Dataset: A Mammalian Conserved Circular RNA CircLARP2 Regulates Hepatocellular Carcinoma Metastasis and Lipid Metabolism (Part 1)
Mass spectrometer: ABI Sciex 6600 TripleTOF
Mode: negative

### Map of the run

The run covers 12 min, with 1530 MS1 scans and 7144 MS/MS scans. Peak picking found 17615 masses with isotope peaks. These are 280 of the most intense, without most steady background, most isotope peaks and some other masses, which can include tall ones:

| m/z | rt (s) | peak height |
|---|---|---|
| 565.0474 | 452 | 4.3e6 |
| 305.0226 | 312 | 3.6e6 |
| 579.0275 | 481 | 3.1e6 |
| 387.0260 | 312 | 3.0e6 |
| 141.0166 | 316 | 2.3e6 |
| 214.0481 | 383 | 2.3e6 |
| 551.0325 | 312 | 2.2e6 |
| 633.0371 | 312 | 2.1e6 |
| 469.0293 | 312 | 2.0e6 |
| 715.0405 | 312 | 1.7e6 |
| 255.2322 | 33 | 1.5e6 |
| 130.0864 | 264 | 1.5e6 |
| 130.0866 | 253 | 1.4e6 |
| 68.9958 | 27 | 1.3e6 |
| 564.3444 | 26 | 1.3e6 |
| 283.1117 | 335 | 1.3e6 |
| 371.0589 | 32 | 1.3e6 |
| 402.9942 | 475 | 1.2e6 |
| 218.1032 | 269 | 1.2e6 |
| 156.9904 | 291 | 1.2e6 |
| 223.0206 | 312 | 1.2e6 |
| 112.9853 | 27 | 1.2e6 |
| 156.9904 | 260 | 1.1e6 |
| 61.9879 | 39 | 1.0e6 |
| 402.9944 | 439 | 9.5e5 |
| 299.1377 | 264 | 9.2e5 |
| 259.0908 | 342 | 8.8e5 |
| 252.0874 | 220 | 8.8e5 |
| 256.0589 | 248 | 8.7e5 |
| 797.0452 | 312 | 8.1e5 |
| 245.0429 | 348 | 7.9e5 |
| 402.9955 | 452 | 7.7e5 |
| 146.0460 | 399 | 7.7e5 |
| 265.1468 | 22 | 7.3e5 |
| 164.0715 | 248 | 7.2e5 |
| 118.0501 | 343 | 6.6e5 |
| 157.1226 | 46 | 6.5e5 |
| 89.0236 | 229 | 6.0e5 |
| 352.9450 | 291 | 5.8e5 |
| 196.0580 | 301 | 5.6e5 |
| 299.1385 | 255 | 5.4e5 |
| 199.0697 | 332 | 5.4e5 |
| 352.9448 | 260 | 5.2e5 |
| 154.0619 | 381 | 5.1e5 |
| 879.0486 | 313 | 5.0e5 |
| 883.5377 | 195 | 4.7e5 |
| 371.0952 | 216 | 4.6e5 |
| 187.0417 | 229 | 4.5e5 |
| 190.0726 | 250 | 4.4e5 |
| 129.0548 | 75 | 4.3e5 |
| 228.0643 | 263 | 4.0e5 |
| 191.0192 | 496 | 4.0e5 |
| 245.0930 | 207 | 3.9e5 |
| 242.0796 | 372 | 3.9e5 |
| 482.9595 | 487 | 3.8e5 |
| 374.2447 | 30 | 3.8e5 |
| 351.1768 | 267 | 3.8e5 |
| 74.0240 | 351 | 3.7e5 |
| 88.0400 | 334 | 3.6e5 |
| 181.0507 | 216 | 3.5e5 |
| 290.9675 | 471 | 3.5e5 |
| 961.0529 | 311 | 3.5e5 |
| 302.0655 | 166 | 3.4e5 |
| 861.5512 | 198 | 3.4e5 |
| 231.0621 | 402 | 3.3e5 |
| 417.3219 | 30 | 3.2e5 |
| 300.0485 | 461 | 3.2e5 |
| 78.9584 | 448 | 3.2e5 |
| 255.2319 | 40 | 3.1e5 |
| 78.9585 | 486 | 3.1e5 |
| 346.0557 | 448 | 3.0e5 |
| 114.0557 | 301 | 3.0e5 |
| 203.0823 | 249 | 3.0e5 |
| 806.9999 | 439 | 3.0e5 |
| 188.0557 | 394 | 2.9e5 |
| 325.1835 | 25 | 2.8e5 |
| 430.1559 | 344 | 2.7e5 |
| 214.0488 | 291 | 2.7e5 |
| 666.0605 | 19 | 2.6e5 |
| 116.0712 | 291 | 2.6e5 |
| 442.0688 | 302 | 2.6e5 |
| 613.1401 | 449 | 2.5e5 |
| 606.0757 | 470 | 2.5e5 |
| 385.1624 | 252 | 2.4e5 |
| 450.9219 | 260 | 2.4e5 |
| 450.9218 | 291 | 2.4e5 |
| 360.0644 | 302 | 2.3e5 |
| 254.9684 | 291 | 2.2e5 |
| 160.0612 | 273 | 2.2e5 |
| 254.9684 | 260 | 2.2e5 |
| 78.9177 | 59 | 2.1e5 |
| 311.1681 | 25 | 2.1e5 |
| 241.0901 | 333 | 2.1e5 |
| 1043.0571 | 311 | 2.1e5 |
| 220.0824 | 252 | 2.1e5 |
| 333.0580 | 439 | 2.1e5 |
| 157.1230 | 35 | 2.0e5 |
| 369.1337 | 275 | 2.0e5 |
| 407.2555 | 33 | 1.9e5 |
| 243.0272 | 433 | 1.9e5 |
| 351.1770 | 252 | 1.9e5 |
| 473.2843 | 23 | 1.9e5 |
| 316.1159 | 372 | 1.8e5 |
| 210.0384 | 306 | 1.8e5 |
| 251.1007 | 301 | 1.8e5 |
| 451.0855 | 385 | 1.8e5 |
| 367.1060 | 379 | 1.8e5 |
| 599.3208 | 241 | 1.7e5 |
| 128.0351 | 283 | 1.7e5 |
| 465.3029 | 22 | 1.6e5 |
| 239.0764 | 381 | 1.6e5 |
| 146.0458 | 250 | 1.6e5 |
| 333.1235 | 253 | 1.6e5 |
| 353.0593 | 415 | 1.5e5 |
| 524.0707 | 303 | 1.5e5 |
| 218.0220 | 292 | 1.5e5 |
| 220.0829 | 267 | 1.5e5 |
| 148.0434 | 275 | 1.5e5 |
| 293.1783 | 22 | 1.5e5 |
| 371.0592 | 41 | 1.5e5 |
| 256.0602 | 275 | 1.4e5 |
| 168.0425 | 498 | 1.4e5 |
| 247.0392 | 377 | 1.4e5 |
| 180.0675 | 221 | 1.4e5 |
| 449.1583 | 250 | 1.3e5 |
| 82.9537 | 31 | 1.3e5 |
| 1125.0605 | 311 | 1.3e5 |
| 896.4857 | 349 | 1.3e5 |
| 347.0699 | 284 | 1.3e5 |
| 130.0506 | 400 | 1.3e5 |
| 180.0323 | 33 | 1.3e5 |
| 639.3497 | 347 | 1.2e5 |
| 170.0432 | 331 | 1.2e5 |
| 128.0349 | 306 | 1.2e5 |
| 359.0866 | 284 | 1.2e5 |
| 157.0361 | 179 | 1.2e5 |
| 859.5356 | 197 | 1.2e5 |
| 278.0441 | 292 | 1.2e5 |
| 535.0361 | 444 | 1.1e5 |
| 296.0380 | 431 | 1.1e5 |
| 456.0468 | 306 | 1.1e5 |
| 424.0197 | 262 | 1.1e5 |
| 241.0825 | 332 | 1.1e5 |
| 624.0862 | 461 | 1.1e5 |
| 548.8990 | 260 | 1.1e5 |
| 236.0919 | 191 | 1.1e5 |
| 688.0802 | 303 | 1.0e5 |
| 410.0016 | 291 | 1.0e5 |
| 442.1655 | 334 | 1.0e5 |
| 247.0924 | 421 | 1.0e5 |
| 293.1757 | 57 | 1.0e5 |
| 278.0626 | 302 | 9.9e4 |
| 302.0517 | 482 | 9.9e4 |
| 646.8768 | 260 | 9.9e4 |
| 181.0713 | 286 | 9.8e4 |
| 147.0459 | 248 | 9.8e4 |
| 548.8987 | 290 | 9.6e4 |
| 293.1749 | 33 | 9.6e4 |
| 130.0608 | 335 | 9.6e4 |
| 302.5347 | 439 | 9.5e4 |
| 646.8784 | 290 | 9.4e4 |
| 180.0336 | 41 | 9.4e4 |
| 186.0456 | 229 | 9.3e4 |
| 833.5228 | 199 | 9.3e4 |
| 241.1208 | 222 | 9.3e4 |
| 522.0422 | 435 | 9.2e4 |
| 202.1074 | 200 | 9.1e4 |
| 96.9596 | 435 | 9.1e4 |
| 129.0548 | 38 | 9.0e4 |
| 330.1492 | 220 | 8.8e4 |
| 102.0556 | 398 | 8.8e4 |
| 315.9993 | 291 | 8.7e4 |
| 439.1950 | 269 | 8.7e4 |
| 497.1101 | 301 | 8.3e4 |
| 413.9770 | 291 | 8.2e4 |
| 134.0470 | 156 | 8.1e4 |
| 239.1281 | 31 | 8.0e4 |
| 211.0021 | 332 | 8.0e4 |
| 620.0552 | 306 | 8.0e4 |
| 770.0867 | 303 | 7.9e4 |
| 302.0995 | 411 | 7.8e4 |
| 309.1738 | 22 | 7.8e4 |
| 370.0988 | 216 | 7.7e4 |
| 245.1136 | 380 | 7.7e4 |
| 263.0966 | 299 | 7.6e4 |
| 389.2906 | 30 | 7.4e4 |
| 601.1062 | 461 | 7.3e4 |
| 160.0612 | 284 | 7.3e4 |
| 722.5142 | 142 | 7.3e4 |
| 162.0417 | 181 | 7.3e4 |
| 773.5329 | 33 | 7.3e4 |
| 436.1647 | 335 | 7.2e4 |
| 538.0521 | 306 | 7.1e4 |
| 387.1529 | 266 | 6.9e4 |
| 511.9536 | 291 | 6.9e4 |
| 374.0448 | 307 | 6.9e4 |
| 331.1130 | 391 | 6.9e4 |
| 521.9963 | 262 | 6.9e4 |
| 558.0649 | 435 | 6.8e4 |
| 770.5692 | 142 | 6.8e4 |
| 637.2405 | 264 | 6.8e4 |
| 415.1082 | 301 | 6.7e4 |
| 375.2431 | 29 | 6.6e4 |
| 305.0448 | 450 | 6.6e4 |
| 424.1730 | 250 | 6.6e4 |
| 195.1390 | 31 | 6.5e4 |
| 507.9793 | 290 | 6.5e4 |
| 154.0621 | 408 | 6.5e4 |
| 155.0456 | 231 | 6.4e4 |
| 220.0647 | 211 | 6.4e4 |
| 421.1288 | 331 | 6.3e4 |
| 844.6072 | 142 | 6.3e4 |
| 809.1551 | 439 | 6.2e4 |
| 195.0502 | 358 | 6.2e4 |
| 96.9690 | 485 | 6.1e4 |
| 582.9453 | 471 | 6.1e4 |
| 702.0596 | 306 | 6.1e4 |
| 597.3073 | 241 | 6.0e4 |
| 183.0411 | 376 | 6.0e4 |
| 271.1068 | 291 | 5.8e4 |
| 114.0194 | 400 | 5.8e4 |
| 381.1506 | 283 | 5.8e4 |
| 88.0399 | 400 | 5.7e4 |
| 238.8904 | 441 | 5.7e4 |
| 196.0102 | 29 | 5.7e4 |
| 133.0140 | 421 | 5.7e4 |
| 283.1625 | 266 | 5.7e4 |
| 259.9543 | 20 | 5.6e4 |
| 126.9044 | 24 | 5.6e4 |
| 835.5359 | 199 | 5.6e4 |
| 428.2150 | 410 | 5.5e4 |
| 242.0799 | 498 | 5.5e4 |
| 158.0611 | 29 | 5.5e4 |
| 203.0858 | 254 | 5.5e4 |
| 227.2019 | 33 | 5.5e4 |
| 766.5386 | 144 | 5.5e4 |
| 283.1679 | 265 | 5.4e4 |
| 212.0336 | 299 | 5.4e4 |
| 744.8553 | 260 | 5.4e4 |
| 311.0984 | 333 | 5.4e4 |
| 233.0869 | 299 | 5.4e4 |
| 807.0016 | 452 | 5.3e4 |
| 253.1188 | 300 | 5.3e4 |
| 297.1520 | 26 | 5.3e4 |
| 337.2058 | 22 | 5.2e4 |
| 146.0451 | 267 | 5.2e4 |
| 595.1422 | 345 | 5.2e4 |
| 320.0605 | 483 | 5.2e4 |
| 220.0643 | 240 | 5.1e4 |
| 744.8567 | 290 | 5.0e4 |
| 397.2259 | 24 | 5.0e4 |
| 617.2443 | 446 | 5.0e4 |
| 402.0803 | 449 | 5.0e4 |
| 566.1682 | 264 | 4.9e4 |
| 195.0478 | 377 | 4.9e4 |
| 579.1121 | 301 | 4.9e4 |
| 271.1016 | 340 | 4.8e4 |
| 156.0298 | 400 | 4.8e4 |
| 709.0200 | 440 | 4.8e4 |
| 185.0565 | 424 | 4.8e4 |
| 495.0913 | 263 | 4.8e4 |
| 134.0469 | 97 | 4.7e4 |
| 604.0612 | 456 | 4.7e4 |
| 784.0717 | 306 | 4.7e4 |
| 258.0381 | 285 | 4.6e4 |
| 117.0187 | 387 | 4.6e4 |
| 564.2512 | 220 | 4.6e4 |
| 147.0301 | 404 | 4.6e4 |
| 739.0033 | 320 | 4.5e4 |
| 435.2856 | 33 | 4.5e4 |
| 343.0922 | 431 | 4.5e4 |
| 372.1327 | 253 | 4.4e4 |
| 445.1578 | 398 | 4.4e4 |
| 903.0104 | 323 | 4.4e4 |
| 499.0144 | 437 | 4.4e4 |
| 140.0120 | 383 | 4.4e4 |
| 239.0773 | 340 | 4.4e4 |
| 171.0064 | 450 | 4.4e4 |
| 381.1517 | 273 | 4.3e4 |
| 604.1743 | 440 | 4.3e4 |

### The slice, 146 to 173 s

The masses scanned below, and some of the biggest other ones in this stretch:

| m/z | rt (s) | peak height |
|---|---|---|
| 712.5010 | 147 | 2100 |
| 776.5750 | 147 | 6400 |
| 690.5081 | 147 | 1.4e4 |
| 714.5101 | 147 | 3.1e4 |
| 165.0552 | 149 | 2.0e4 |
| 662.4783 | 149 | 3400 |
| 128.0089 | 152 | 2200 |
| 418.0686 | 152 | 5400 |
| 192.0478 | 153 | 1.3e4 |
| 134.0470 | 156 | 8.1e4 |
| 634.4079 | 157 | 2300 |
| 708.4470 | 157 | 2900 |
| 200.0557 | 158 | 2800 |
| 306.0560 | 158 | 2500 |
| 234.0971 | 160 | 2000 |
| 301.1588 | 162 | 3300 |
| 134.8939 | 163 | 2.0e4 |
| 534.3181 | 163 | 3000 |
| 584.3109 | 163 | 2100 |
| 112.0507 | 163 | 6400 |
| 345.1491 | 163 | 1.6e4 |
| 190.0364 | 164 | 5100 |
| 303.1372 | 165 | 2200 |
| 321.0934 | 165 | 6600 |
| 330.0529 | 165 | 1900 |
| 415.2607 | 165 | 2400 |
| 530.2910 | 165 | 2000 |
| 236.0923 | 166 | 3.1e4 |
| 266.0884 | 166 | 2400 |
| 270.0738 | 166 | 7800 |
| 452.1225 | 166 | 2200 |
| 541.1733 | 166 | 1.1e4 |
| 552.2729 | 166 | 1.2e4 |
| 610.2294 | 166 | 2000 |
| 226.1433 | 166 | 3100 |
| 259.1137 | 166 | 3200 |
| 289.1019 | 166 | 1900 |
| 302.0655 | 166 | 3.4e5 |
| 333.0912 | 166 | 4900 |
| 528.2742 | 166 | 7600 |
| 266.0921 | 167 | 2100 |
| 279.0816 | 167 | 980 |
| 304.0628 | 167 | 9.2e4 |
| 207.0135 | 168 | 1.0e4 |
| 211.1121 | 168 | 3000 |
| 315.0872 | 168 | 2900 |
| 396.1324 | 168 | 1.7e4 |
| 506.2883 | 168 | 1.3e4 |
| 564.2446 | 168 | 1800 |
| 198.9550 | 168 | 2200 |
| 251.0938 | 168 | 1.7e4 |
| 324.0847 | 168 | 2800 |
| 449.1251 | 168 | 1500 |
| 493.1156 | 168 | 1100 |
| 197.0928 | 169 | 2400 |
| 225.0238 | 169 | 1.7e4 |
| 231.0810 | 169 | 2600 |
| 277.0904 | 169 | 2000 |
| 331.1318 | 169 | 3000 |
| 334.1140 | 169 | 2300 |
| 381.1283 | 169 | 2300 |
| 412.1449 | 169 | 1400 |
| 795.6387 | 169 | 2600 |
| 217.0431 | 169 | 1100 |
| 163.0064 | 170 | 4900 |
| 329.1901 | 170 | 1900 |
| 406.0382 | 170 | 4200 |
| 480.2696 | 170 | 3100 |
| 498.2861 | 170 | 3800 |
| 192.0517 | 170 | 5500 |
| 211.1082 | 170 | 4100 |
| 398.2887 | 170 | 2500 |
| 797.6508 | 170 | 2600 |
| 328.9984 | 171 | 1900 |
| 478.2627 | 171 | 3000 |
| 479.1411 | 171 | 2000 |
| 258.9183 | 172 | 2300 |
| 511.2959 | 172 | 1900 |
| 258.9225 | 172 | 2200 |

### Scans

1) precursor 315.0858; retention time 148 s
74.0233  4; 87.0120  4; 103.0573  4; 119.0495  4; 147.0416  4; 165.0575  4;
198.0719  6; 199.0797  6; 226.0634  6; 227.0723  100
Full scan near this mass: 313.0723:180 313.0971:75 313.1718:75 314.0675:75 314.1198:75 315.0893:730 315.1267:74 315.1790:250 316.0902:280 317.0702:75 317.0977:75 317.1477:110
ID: Best ion formula, uncertain: C17H15O6-. A better scan would help confirm this. (p = 0.69).
Assigned peaks:
227.0723 C14H11O3- (loss of C3H4O3)

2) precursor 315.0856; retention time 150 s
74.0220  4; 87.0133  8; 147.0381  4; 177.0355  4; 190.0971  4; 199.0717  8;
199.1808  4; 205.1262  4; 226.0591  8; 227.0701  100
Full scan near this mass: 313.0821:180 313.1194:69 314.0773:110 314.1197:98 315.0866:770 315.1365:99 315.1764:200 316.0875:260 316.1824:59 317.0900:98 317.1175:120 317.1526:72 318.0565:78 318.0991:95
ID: Best ion formula, uncertain: C17H15O6-. A better scan would help confirm this. (p = 0.72).
Assigned peaks:
227.0701 C14H11O3- (loss of C3H4O3)

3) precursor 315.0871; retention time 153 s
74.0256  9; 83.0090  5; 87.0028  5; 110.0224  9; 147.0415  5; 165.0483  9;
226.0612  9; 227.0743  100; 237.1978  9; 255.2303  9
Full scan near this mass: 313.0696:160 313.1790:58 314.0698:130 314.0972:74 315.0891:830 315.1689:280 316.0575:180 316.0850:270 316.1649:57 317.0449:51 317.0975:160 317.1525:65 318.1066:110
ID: Best ion formula, uncertain: C17H15O6-. Some main peaks are unassigned, so the spectrum may be mixed.

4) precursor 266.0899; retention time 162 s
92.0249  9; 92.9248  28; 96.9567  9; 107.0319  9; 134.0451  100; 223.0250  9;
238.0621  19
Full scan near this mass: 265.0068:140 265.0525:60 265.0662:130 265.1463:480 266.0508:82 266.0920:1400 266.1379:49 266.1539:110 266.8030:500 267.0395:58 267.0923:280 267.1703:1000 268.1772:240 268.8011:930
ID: Tentatively Adenosine, Nc1ncnc2c1ncn2C1OC(CO)C(O)C1O or a related isomer (C10H13N5O4, [M-H]-). A better scan would help confirm this. (p = 0.65).
Assigned peaks:
92.0249 C4H2N3- (loss of C6H10N2O4)
134.0451 C4H8NO4- (loss of C6H4N4)
Ranked candidates for C10H13N5O4 [M-H]-:
Adenosine, Nc1ncnc2c1ncn2C1OC(CO)C(O)C1O: 0.31
2-(hydroxymethyl)-5-(2-imino-1H-purin-9-yl)oxolane-3,4-diol, N=c1nc2c(c[nH]1)ncn2C1OC(CO)C(O)C1O: 0.03
none of these: 0.66

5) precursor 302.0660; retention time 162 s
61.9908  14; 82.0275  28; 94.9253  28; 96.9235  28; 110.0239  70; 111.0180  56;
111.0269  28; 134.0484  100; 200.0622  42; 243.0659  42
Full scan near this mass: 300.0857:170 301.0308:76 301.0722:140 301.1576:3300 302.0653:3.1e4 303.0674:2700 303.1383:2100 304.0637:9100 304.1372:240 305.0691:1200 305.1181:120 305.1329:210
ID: Ion formula C10H13ClN5O4-; adduct and structure open. This ion alone may not settle the call. (p = 0.96).
Assigned peaks:
110.0239 C5H4NO2- (loss of C5H9ClN4O2)
243.0659 C9H12ClN4O2- (loss of CHNO2)

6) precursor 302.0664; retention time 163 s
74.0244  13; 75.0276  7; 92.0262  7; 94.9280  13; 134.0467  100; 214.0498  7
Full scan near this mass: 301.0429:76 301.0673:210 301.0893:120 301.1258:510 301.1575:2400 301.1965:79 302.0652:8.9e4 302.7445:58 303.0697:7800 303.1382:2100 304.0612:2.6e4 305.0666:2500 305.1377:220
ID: Tentatively Adenosine, Nc1ncnc2c1ncn2C1OC(CO)C(O)C1O (C10H13N5O4, [M+Cl]-). (p = 0.66).
Assigned peaks:
74.0244 C2H4NO2-
214.0498 C7H9ClN5O- (loss of C3H4O3)
Ranked candidates for C10H13N5O4 [M+Cl]-:
Adenosine, Nc1ncnc2c1ncn2C1OC(CO)C(O)C1O: 0.66
none of these: 0.34

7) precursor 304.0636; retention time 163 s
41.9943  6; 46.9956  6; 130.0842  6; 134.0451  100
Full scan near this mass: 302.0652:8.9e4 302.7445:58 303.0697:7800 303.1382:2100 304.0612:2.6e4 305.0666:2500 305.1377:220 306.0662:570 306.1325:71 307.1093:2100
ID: Tentatively Adenosine, Nc1ncnc2c1ncn2C1OC(CO)C(O)C1O or a related isomer (C10H13N5O4, [M+Cl]-). The selected precursor is its M+2 isotope peak. (p = 0.68)

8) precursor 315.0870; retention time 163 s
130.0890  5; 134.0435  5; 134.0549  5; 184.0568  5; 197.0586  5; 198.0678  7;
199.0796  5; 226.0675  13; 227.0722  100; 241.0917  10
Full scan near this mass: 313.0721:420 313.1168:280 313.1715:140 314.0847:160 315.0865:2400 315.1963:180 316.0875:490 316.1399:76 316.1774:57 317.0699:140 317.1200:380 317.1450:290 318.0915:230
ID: Best ion formula, uncertain: C17H15O6-. A better scan would help confirm this. (p = 0.85).
Assigned peaks:
227.0722 C14H11O3- (loss of C3H4O3)

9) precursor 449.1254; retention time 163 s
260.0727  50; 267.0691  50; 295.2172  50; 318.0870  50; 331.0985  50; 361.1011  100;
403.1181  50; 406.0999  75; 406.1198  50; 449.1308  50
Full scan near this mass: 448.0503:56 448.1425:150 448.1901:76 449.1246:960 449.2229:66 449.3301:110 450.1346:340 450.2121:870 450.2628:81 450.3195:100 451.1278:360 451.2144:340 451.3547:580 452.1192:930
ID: Precursor loses HNCO to 406.1198, CH2O2 to 403.1181. Ranked ion formulas (unconfirmed): C23H18FN4O5- 0.21; C14H29N2O10S2- 0.18.

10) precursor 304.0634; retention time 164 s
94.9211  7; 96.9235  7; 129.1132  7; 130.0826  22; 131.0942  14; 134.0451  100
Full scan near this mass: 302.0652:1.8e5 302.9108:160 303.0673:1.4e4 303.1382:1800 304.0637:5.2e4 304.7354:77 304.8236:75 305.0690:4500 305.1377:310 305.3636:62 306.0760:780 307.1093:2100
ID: Tentatively Adenosine, Nc1ncnc2c1ncn2C1OC(CO)C(O)C1O or a related isomer (C10H13N5O4, [M+Cl]-). The selected precursor is its M+2 isotope peak. (p = 0.62)

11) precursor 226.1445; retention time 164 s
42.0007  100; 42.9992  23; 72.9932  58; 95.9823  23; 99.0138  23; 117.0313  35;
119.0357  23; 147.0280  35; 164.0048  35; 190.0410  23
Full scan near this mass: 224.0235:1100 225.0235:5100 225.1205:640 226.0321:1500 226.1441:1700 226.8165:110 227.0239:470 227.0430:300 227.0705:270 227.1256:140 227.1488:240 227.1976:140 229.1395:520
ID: Small ions: 72.9932 C2HO3-.

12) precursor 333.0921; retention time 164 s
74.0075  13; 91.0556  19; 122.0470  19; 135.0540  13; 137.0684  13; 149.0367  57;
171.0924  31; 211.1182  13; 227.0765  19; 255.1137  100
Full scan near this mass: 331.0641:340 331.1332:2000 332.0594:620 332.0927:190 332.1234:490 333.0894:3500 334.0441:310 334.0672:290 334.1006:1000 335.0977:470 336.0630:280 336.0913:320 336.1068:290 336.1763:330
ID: Tentatively Penicillin G, CC1(C)SC2C(NC(=O)Cc3ccccc3)C(=O)N2C1C(=O)O or a related isomer (C16H18N2O4S, [M-H]-). A better scan would help confirm this. (p = 0.67).
Assigned peaks:
74.0075 C2H4NS-
91.0556 C7H7-
122.0470 C3H8NO4-
149.0367 C7H5N2O2- (loss of C9H12O2S)
171.0924 C11H11N2- (loss of C5H6O4S)
227.0765 C14H13NS-•
255.1137 C15H15N2O2- (loss of CH2O2S)

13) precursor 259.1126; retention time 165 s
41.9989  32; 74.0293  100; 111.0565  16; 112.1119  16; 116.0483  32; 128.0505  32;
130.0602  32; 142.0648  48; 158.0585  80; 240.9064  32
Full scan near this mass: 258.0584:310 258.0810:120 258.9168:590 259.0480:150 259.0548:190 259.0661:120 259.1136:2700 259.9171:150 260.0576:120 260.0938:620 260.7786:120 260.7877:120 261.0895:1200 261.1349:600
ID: Small ions: 112.1119 C7H14N-, 111.0565 C5H7N2O-.

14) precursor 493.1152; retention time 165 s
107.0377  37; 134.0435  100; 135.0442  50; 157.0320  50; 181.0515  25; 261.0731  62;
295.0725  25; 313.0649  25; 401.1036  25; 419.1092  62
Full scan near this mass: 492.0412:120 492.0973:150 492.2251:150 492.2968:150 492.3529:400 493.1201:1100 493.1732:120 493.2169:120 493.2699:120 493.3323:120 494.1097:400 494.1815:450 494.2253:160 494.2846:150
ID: Unassigned.

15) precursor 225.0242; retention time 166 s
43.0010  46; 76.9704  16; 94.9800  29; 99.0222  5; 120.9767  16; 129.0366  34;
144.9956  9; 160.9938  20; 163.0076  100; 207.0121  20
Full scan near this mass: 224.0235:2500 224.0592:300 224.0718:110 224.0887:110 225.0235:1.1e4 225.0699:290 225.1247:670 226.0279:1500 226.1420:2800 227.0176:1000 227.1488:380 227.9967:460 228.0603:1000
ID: Best ion formula, uncertain: C5H6N4NaO5-. This ion alone may not settle the call.

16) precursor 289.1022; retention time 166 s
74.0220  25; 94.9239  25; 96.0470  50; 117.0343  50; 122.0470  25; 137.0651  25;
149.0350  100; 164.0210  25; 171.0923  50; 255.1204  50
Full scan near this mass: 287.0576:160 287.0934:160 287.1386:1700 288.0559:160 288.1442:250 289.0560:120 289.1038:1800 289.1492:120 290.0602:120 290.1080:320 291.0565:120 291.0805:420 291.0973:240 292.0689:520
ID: Best ion formula, uncertain: C15H17N2O2S-. This ion alone may not settle the call. (p = 0.85).
Assigned peaks:
117.0343 C8H5O- (loss of C7H12N2OS)
149.0350 C7H5N2O2- (loss of C8H12S)
171.0923 C11H11N2- (loss of C4H6O2S)

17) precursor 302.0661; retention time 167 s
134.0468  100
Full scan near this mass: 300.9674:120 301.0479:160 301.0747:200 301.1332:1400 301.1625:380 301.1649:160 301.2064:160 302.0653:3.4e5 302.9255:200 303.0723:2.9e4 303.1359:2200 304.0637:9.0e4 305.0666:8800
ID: [M+Cl]- of C10H13N5O4; probably Adenosine, Nc1ncnc2c1ncn2C1OC(CO)C(O)C1O or a near isomer. (p = 0.78).
Ranked candidates for C10H13N5O4 [M+Cl]-:
Adenosine, Nc1ncnc2c1ncn2C1OC(CO)C(O)C1O: 0.30
none of these: 0.70

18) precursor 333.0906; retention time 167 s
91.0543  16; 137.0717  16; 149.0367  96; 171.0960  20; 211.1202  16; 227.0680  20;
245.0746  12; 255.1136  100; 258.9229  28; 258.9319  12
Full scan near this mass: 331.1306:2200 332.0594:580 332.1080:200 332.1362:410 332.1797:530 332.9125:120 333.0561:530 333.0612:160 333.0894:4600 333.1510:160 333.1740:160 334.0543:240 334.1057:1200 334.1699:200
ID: Likely formula C16H18N2O4S ([M-H]-, ion C16H17N2O4S-). A better scan would help confirm this. (p = 0.92).
Assigned peaks:
91.0543 C7H7-
137.0717 C7H9N2O- (loss of C9H8O3S)
149.0367 C7H5N2O2- (loss of C9H12O2S)
245.0746 C13H13N2OS- (loss of C3H4O3)
255.1136 C15H15N2O2- (loss of CH2O2S)
Ranked candidates for C16H18N2O4S [M-H]-:
benzylpenicillenic acid, CC(C)(S)C(NC=C1N=C(Cc2ccccc2)OC1=O)C(=O)O: 0.32
Penicillin G, CC1(C)SC2C(NC(=O)Cc3ccccc3)C(=O)N2C1C(=O)O: 0.17
benzylpenillic acid, CC1(C)SC2C(C(=O)O)N=C(Cc3ccccc3)N2C1C(=O)O: 0.06
CC1(C)SC(C2N=C(Cc3ccccc3)OC2=O)NC1C(=O)O: 0.04
none of these: 0.41

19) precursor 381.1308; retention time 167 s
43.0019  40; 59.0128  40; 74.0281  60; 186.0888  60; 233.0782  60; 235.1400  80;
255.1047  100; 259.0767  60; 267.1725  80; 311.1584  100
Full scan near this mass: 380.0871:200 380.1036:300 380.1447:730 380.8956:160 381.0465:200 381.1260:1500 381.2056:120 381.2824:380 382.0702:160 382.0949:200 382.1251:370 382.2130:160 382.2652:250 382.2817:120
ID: Small ions: 59.0128 C2H3O2-.

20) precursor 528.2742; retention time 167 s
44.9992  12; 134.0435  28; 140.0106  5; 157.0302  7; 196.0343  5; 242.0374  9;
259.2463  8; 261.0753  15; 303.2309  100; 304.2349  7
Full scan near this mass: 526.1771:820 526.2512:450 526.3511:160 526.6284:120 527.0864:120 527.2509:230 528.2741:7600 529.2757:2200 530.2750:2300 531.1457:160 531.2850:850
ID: Likely formula C26H44NO8P ([M-H]-, ion C26H43NO8P-). (p = 0.81). Class: Glycerophospholipids.
Assigned peaks:
44.9992 CHO2-
140.0106 C2H7NO4P-
303.2309 C20H31O2-
Ranked candidates for C26H44NO8P [M-H]-:
CCCCCC=CCC=CCC=CCC=CCCCC(=O)OC(COC=O)COP(=O)(O)OCCN (in silico): 0.12
CCCCCC=CCC=CCC=CCC=CCCCC(=O)OCC(COP(=O)(O)OCCN)OC=O (in silico): 0.06
none of these: 0.82

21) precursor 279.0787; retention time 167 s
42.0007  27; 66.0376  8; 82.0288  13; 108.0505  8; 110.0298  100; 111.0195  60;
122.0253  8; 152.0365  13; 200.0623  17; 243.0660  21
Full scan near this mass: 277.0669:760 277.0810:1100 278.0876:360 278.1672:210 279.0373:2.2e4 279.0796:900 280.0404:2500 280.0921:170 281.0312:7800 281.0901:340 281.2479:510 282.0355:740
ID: Small ions: 111.0195 C4H3N2O2-. The spectrum may be mixed.

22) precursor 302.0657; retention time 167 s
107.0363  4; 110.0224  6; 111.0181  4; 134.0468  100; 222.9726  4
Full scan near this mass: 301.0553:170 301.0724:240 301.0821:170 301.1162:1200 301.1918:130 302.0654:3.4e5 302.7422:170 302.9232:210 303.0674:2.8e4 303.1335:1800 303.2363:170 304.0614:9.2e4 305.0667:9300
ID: [M+Cl]- of C10H13N5O4; probably Adenosine, Nc1ncnc2c1ncn2C1OC(CO)C(O)C1O or a near isomer. (p = 0.77).
Ranked candidates for C10H13N5O4 [M+Cl]-:
Adenosine, Nc1ncnc2c1ncn2C1OC(CO)C(O)C1O: 0.30
none of these: 0.70

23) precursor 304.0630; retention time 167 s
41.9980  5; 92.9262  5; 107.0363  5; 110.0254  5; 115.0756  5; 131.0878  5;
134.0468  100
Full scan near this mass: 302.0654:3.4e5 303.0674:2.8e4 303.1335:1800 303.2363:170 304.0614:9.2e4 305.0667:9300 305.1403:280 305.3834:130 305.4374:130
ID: [M+Cl]- of C10H13N5O4; probably Adenosine, Nc1ncnc2c1ncn2C1OC(CO)C(O)C1O or a near isomer. The selected precursor is its M+2 isotope peak. (p = 0.71)

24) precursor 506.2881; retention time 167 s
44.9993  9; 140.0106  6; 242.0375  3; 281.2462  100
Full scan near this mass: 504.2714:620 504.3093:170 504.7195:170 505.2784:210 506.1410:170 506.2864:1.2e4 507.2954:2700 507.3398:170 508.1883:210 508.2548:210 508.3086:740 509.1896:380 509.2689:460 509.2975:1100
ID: Likely formula C24H46NO8P ([M-H]-, ion C24H45NO8P-). (p = 0.99). Class: Glycerophospholipids.
Assigned peaks:
44.9993 CHO2-
140.0106 C2H7NO4P-
281.2462 C18H33O2-
Ranked candidates for C24H46NO8P [M-H]-:
CCCCCCCCC=CCCCCCCCC(=O)OCC(COP(=O)(O)OCCN)OC=O (in silico): 0.15
CCCCCCCCC=CCCCCCCCC(=O)OC(COC=O)COP(=O)(O)OCCN (in silico): 0.08
none of these: 0.77

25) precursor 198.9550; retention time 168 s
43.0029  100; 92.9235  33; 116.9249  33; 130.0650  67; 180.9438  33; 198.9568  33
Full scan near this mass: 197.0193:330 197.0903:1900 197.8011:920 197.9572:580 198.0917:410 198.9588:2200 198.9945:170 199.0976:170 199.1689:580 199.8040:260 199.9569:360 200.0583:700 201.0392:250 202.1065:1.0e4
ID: Reads as inorganic or metal-containing ion. A better scan would help confirm this. (p = 0.55)

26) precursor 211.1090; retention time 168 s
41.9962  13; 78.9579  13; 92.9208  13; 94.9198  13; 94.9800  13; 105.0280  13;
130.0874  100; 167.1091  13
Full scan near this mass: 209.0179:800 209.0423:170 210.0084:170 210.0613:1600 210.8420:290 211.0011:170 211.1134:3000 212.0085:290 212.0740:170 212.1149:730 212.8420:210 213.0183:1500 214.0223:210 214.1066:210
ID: Best ion formula, uncertain: C10H15N2O3-. (p = 0.69).
Assigned peaks:
130.0874 C6H12NO2- (loss of C4H3NO)

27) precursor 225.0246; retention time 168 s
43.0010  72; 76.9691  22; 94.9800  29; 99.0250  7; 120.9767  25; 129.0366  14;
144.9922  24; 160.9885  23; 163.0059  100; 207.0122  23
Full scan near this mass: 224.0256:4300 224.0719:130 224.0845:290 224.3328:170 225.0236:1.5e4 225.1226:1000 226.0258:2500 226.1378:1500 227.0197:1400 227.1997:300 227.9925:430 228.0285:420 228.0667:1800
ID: Best ion formula, uncertain: C5H6N4NaO5-. This ion alone may not settle the call. Some main peaks are unassigned, so the spectrum may be mixed.

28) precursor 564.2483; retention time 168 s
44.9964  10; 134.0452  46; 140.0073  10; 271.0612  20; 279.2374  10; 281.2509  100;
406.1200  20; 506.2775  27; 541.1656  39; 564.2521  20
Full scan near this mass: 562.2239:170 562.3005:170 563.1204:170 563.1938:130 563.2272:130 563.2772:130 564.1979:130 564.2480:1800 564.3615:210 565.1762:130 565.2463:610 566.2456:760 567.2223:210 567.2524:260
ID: Best ion formula, uncertain: C26H44ClNO8P-. This ion alone may not settle the call.

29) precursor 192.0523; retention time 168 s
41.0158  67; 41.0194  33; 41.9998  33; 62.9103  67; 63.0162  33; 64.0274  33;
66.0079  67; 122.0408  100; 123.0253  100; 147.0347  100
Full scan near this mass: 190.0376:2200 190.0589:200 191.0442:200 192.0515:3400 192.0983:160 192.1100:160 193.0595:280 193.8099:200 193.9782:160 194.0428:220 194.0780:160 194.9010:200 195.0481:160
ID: Best ion formula, uncertain: C7H6N5O2-. Some main peaks are unassigned, so the spectrum may be mixed.

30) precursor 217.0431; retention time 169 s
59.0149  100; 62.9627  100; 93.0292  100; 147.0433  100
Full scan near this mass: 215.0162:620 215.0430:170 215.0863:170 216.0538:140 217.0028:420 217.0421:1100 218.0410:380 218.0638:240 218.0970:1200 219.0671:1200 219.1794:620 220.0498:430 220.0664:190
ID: Best ion formula, uncertain: C12H10O2P-.

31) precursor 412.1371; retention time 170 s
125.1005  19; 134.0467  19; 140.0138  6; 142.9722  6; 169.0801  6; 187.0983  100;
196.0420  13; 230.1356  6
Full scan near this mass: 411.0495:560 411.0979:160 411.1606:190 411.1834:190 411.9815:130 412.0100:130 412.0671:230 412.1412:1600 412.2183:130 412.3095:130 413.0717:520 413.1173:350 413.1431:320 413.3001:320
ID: No annotation.

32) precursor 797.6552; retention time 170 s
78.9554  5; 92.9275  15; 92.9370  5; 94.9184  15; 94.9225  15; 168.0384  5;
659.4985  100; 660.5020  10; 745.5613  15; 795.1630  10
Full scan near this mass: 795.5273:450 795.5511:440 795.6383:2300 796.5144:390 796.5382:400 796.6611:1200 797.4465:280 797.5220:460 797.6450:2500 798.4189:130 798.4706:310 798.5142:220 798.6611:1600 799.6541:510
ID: Best ion formula, uncertain: C46H90N2O6P-.

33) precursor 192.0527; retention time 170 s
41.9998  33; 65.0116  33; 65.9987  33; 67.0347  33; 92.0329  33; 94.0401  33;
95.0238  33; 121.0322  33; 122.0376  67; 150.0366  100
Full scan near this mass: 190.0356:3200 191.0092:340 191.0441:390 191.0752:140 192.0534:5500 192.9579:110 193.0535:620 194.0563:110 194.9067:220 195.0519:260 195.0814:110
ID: Likely formula C7H7N5O2 ([M-H]-, ion C7H6N5O2-). Some main peaks are unassigned, so the spectrum may be mixed.

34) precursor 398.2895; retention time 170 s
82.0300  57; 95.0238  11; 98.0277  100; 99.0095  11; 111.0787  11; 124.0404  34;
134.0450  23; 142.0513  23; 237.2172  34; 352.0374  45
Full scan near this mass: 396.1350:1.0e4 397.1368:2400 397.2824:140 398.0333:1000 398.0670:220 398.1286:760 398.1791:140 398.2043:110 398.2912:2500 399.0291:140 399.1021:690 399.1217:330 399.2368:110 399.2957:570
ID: Best ion formula, uncertain: C22H40NO5-. A better scan would help confirm this. Some main peaks are unassigned, so the spectrum may be mixed.

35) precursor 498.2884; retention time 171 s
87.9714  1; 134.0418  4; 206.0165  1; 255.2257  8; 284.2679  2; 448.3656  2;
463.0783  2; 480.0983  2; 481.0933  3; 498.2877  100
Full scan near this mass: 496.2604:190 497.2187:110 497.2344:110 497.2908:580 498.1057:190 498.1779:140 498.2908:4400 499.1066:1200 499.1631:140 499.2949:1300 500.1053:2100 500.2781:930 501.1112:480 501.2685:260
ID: Best ion formula, uncertain: C26H44NO6S-. A better scan would help confirm this.

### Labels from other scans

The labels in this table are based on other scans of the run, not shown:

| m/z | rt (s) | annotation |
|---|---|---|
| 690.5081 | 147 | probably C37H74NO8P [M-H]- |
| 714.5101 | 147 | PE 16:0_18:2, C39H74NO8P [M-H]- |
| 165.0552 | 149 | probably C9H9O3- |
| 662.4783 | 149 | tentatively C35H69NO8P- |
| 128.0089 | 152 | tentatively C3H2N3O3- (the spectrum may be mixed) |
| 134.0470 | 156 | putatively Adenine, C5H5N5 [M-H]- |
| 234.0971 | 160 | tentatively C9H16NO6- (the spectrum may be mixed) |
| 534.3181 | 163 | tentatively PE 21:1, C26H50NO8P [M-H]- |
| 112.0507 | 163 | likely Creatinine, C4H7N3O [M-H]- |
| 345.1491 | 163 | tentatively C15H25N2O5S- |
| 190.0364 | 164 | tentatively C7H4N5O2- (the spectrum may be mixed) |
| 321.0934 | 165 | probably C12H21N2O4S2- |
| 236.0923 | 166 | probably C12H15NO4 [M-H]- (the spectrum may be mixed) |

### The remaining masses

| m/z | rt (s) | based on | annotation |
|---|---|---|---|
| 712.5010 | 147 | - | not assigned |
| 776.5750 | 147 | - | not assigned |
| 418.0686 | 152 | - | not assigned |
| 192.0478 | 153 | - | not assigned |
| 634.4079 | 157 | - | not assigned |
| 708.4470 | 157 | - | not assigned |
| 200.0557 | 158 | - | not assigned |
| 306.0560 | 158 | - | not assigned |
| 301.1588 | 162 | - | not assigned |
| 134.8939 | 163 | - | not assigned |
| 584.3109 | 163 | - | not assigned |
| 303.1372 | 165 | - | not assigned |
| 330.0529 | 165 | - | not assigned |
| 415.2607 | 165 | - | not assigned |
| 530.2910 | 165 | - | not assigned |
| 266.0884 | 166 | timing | probably [M-H]- of the molecule that gives 302.0655 (likely Adenosine or an isomer) |
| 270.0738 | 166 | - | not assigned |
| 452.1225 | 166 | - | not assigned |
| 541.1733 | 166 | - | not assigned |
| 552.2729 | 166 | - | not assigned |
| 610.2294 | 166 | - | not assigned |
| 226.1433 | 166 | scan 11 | not assigned |
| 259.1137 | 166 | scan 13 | not assigned |
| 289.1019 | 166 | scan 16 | tentatively C15H17N2O2S- |
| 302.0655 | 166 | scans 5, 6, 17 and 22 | likely Adenosine or an isomer, C10H13N5O4 [M+Cl]- |
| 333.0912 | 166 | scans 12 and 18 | tentatively Penicillin G or an isomer, C16H18N2O4S [M-H]- |
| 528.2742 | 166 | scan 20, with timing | probably C26H44NO8P [M-H]-, though it may just be [M+Na-2H]- of the molecule that gives 506.2883 (C24H46NO8P) |
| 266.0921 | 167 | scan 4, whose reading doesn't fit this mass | not assigned |
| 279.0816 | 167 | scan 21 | not assigned |
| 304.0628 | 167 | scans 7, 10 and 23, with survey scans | probably an isotope peak of 302.0655 |
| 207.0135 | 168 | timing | probably an in-source fragment of the molecule that gives 225.0238 (tentatively C5H6N4NaO5-) |
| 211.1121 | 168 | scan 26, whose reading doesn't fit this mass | not assigned |
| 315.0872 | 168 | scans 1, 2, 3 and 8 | tentatively C17H15O6- |
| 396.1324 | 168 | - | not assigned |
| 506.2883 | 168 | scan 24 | probably C24H46NO8P [M-H]- |
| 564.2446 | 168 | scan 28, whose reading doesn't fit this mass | not assigned |
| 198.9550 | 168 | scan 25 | probably an inorganic or metal-containing ion |
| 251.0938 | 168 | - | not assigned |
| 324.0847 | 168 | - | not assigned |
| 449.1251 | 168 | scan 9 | not assigned |
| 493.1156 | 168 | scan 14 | not assigned |
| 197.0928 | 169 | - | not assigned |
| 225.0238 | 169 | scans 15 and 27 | tentatively C5H6N4NaO5- |
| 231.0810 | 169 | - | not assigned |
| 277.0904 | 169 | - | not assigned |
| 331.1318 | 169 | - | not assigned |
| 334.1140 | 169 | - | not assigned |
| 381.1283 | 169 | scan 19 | not assigned |
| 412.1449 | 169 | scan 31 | not assigned |
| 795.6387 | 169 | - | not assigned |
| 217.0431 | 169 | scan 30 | tentatively C12H10O2P- |
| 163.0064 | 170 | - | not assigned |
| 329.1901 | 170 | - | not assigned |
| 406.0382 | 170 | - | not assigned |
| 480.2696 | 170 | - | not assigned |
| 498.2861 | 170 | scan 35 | tentatively C26H44NO6S- |
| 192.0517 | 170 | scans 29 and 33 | probably C7H7N5O2 [M-H]- (the spectrum may be mixed) |
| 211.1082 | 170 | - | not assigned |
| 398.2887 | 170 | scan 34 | tentatively C22H40NO5- (the spectrum may be mixed) |
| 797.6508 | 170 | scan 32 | tentatively C46H90N2O6P- |
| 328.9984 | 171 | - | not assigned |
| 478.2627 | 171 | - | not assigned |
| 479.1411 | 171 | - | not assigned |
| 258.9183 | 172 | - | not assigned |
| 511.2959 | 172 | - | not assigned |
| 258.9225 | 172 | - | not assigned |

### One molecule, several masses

- At 166 s, 2 masses probably come from one molecule, likely Adenosine or an isomer (C10H13N5O4): 302.0655 [M+Cl]- and 266.0884 [M-H]-.